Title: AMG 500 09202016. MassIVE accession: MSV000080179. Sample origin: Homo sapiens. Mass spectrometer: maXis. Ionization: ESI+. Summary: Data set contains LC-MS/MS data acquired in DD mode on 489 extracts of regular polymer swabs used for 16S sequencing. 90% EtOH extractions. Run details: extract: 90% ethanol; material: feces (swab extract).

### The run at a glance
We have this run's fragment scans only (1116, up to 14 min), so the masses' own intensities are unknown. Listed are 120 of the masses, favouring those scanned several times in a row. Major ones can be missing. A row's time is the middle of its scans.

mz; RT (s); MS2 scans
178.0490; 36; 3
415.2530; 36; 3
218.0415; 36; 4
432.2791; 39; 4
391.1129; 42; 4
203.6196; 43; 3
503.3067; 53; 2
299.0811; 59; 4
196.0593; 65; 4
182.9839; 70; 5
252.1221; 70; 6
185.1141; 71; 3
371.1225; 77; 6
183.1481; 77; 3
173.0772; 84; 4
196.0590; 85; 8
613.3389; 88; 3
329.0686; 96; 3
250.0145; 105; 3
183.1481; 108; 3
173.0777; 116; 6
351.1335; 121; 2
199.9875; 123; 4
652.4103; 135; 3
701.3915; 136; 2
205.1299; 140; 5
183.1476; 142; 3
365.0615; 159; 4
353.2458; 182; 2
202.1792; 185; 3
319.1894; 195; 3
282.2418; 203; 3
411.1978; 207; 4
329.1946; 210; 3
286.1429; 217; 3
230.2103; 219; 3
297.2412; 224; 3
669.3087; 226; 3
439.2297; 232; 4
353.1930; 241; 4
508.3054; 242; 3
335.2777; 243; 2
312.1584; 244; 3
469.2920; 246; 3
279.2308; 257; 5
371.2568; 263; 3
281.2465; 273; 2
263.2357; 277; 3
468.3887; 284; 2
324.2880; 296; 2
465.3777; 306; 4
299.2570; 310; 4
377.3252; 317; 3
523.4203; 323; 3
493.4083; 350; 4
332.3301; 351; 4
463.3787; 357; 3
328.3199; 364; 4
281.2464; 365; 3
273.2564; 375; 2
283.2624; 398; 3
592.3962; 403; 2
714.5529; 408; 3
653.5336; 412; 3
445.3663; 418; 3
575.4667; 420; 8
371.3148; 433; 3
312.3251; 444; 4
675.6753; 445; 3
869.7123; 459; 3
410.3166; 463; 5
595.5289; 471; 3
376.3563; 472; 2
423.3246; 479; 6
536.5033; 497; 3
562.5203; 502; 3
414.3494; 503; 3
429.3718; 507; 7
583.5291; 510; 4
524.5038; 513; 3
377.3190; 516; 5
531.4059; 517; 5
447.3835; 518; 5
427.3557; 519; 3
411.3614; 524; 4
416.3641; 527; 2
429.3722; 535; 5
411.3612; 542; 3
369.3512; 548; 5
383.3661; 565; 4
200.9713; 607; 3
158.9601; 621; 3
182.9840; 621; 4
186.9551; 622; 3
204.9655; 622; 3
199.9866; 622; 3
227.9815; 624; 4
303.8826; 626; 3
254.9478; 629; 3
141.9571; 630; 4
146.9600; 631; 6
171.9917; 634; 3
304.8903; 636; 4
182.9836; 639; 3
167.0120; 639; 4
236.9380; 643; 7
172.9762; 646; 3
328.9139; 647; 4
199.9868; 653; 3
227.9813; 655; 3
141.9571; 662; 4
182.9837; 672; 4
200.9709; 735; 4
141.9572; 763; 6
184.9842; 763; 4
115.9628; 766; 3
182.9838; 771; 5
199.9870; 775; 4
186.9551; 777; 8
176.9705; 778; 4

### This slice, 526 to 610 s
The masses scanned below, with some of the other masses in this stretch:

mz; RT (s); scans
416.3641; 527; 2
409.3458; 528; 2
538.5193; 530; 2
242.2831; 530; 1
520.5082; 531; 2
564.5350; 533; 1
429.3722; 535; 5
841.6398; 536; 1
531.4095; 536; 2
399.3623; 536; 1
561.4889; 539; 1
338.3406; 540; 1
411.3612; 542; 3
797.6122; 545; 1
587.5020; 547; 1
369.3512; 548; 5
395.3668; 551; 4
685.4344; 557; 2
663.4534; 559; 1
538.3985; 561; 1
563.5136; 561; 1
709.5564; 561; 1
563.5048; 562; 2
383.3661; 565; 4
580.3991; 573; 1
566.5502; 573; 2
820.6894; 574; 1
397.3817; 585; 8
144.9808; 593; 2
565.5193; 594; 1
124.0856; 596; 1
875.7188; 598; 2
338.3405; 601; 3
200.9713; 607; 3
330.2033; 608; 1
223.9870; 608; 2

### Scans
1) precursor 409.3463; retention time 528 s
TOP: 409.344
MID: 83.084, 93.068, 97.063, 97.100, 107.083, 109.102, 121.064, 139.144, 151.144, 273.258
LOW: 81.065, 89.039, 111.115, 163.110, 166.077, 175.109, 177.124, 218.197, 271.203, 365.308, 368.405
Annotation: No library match. No confident formula. By mass alone: 121.064 C8H9O+, 111.115 C8H15+, 97.100 C7H13+, 89.039 C7H5+, 83.084 C6H11+.

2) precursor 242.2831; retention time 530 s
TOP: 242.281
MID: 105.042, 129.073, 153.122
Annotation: The ion is C16H36N+.

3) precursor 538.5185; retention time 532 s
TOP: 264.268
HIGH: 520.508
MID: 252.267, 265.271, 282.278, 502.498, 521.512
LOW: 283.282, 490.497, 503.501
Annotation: ceramide; Cer 18:1;O2/16:0; C34H67NO3; [M+H]+. Double-bond positions are not determined.
Peaks:
520.508 C34H66NO2+
282.278 C18H36NO+
264.268 C18H34N+
252.267 C17H34N+

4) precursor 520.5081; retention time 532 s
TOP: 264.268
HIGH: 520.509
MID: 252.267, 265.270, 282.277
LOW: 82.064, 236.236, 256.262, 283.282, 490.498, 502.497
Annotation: Elutes with scan 3, and together they fit one molecule, C34H67NO3, as [M+H]+ there and [M+H-H2O]+ here. The ion is then C34H66NO2+.
Peaks:
520.509 C34H66NO2+ (precursor)
282.277 C18H36NO+
264.268 C18H34N+
252.267 C17H34N+

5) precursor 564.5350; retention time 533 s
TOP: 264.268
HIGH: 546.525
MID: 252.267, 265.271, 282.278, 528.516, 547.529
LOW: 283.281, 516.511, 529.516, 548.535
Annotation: Lipid: Cer 18:1;O2/18:1 (C36H69NO3, [M+H]+). Double-bond positions are not determined.
Peaks:
282.278 C18H36NO+
264.268 C18H34N+
252.267 C17H34N+

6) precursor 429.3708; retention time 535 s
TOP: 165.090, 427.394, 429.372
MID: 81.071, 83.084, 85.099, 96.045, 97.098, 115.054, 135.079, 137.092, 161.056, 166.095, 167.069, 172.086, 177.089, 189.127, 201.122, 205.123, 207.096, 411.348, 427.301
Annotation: Tentative composition C29H49O2+.

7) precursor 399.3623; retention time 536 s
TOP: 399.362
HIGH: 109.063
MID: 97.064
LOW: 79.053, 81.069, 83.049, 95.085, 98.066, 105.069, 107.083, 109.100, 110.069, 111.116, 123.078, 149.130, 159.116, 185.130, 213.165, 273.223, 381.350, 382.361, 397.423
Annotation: Tentatively campest-4-en-3-one, CC(C)C(C)CCC(C)C1CCC2C3CCC4=CC(=O)CCC4(C)C3CCC12C (C28H46O, [M+H]+). Likely class: Steroids and steroid derivatives.
Possible structures for C28H46O [M+H]+ (probability):
68% campest-4-en-3-one, CC(C)C(C)CCC(C)C1CCC2C3CCC4=CC(=O)CCC4(C)C3CCC12C
3% CCC(C)CCCC(C)C1CCC2C3CCC4=CC(=O)CCC4(C)C3CCC12C
29% not listed
Peaks:
399.362 C28H47O+ (precursor)
381.350 C28H45+
185.130 C14H17+
159.116 C12H15+
149.130 C11H17+
111.116 C8H15+
109.100 C8H13+
109.063 C7H9O+
97.064 C6H9O+
95.085 C7H11+
83.049 C5H7O+
81.069 C6H9+
79.053 C6H7+

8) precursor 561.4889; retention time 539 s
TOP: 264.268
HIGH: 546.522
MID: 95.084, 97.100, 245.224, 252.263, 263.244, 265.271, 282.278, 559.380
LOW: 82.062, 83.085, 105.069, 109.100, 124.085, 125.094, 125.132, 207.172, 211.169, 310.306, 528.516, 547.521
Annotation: Tentative composition C36H65O4+. A better scan would help confirm this. Some main peaks are unassigned, so the spectrum may be mixed.

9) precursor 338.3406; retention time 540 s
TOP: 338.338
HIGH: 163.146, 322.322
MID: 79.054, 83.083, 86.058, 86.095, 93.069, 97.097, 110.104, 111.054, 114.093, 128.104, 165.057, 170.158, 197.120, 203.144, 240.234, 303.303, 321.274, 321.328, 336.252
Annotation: Tentative composition C22H44NO+.

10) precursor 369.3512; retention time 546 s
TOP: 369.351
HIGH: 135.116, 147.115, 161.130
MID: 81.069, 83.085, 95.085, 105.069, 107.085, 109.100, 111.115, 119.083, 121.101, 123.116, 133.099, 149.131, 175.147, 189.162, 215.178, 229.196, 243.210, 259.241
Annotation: The ion is C27H45+.
Peaks:
369.351 C27H45+ (precursor)
259.241 C19H31+
243.210 C18H27+
215.178 C16H23+
189.162 C14H21+
175.147 C13H19+
161.130 C12H17+
149.131 C11H17+
147.115 C11H15+
135.116 C10H15+
133.099 C10H13+
123.116 C9H15+
121.101 C9H13+
111.115 C8H15+
109.100 C8H13+
107.085 C8H11+
105.069 C8H9+
95.085 C7H11+
83.085 C6H11+
81.069 C6H9+

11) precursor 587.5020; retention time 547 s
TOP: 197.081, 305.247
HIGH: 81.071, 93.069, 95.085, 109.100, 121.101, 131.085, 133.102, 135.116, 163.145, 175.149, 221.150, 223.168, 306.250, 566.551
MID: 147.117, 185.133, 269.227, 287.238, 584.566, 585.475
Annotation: Tentative composition C38H67O4+.

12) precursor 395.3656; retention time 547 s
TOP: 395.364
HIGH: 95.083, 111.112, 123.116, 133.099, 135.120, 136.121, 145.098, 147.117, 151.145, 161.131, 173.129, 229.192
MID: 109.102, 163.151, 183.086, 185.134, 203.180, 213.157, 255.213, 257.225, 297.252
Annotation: Tentative composition C29H47+. A better scan would help confirm this.

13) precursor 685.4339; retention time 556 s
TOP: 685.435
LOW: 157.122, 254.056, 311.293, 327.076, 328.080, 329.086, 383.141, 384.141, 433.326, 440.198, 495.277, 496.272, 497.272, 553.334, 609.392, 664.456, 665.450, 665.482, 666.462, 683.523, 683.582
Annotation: The ion is C42H63NaO4P+. Another ion of the same compound would help confirm this.

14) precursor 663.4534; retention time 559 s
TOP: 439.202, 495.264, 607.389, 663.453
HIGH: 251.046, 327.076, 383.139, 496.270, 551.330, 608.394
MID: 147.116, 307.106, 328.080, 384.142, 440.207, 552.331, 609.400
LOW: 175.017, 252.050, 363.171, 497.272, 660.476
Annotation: [M+H]+, C42H63O4P, O(c1ccc(C(C)(C)C)cc1C(C)(C)C)P(=O)(Oc1ccc(C(C)(C)C)cc1C(C)(C)C)Oc1ccc(C(C)(C)C)cc1C(C)(C)C, Tris(2,4-di-tert-butylphenyl)phosphate [level 2].
Peaks:
663.453 C42H64O4P+ (precursor)
607.389 C38H56O4P+
495.264 C30H40O4P+
439.202 C26H32O4P+
383.139 C22H24O4P+

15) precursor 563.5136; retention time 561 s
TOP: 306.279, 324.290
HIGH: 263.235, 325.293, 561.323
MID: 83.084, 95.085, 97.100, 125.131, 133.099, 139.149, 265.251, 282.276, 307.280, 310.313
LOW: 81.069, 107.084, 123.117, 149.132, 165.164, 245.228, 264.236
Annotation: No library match. No confident formula. By mass alone: 125.131 C9H17+, 97.100 C7H13+, 95.085 C7H11+, 83.084 C6H11+.

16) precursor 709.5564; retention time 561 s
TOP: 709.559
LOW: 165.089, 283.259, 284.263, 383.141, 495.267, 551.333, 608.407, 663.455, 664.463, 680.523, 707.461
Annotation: Tentative composition C42H77O8+. A better scan would help confirm this.

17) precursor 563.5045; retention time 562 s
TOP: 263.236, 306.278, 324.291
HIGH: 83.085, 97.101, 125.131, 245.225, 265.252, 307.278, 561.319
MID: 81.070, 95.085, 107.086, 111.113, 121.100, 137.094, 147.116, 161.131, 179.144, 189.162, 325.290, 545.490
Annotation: Tentative composition C36H67O4+. A better scan would help confirm this.
Peaks:
545.490 C36H65O3+
265.252 C18H33O+
263.236 C18H31O+
245.225 C18H29+
189.162 C14H21+
161.131 C12H17+
147.116 C11H15+
137.094 C9H13O+
125.131 C9H17+
121.100 C9H13+
107.086 C8H11+
97.101 C7H13+
95.085 C7H11+
83.085 C6H11+
81.070 C6H9+

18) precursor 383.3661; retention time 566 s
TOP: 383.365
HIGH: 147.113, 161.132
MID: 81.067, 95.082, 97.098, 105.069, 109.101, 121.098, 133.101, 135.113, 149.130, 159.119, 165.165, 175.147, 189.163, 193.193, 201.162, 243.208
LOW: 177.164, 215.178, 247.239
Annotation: The ion is C28H47+.

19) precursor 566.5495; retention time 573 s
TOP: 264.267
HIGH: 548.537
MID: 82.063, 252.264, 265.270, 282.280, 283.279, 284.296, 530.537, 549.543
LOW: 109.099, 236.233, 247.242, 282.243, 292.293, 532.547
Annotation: A weak lead: Cer 36:1;O2, C36H71NO3, [M+H]+. A better scan would help confirm this.
Peaks:
548.537 C36H70NO2+
264.267 C18H34N+
82.063 C5H8N+

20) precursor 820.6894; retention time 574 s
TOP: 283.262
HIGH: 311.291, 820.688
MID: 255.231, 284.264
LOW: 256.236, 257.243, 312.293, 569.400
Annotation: Tentative composition C46H94NO10+.
Possible structures for C46H90O10 [M+NH4]+ (probability):
33% CCCCCCCCCCCCCCCC(=O)OCCOCCOCCOCCOCCOCCOCCOC(=O)CCCCCCCCCCCCCCC
67% not listed
Peaks:
820.688 C46H94NO10+ (precursor)
311.291 C20H39O2+
283.262 C18H35O2+
255.231 C16H31O2+

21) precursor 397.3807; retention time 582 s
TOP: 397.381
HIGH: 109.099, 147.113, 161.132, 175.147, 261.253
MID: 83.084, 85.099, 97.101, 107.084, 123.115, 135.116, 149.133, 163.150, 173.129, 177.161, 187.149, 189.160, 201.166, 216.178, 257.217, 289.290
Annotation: Tentative composition C29H49+. A better scan would help confirm this.

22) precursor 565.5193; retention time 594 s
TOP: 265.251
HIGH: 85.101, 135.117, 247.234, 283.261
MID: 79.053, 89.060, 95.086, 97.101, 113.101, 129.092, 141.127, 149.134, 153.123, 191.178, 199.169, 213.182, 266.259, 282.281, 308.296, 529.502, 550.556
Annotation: Tentative composition C36H69O4+.
Peaks:
283.261 C18H35O2+
265.251 C18H33O+
213.182 C13H25O2+
191.178 C14H23+
141.127 C9H17O+
135.117 C10H15+
97.101 C7H13+
85.101 C6H13+
79.053 C6H7+

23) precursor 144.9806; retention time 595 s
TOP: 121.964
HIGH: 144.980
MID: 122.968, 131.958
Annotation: Likely inorganic or metal-containing ion.

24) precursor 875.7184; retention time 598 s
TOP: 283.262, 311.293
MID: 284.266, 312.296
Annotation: Tentatively CCCCCCCCCCCCCCCCCC(=O)OCCOCCOCCOCCOCCOCCOCCOCCOC(=O)CCCCCCCCCCCCCCC or a related isomer (C50H98O11, [M+H]+).
Possible structures for C50H98O11 [M+H]+ (probability):
40% CCCCCCCCCCCCCCCCCC(=O)OCCOCCOCCOCCOCCOCCOCCOCCOC(=O)CCCCCCCCCCCCCCC
60% not listed
Peaks:
311.293 C20H39O2+
283.262 C18H35O2+

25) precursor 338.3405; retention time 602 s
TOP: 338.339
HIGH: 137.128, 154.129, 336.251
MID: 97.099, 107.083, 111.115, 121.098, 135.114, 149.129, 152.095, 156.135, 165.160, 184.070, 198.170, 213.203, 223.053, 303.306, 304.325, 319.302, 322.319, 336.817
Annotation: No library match. No confident formula. By mass alone: 111.115 C8H15+, 97.099 C7H13+.

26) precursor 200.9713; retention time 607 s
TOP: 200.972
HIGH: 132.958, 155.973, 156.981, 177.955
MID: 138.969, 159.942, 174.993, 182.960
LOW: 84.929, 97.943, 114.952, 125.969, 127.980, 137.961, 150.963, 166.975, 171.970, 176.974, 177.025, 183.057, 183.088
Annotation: Likely inorganic or metal-containing ion.

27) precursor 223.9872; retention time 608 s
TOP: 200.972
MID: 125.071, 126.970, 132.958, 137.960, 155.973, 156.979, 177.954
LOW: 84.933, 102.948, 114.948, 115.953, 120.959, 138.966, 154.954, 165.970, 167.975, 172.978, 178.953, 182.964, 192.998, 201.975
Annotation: Likely inorganic or metal-containing ion.

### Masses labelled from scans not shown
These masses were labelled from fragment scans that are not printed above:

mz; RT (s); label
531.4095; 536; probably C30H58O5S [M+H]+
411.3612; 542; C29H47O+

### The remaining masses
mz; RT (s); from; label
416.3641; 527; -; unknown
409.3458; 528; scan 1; unknown
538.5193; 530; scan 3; Cer 18:1;O2/16:0, C34H67NO3 [M+H]+
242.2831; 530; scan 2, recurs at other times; probably C16H36N+ (perhaps background, or a peak's tail)
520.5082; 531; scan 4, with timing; probably [M+H-H2O]+ of the molecule that gives 538.5193 (Cer 18:1;O2/16:0)
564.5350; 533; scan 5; Cer 18:1;O2/18:1, C36H69NO3 [M+H]+
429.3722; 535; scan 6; tentatively C29H49O2+
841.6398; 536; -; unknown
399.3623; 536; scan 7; tentatively campest-4-en-3-one, C28H46O [M+H]+
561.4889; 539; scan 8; tentatively C36H65O4+ (the spectrum may be mixed)
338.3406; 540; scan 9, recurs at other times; tentatively C22H44NO+ (perhaps background, or a peak's tail)
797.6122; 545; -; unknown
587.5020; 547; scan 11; tentatively C38H67O4+
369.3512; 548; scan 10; C27H45+
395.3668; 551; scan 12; tentatively C29H47+
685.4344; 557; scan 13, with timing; probably [M+Na]+ of the molecule that gives 663.4534 (putatively Tris(2,4-di-tert-butylphenyl)phosphate), usually a lab contaminant
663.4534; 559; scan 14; putatively Tris(2,4-di-tert-butylphenyl)phosphate, C42H63O4P [M+H]+, usually a lab contaminant
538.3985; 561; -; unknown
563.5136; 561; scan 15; unknown
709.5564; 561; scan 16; tentatively C42H77O8+
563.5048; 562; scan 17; tentatively C36H67O4+
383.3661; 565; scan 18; probably C28H47+
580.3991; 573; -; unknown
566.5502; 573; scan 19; tentatively Cer 36:1;O2, C36H71NO3 [M+H]+
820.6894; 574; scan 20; tentatively C46H94NO10+
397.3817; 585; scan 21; tentatively C29H49+
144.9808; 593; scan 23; probably an inorganic or metal-containing ion
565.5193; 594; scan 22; tentatively C36H69O4+
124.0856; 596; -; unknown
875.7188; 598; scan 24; tentatively CCCCCCCCCCCCCCCCCC(=O)OCCOCCOCCOCCOCCOCCOCCOCCOC(=O)CCCCCCCCCCCCCCC or an isomer, C50H98O11 [M+H]+, usually a lab contaminant
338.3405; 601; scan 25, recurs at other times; unknown (perhaps background, or a peak's tail)
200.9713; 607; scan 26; probably an inorganic or metal-containing ion
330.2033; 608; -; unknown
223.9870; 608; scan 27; probably an inorganic or metal-containing ion

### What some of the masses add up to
- At 530 s, 2 masses probably come from one molecule, Cer 18:1;O2/16:0 (C34H67NO3): 538.5193 [M+H]+ and 520.5082 [M+H-H2O]+.
- At 559 s, 2 masses probably come from one molecule, putatively Tris(2,4-di-tert-butylphenyl)phosphate (C42H63O4P), usually a lab contaminant: 663.4534 [M+H]+ and 685.4344 [M+Na]+.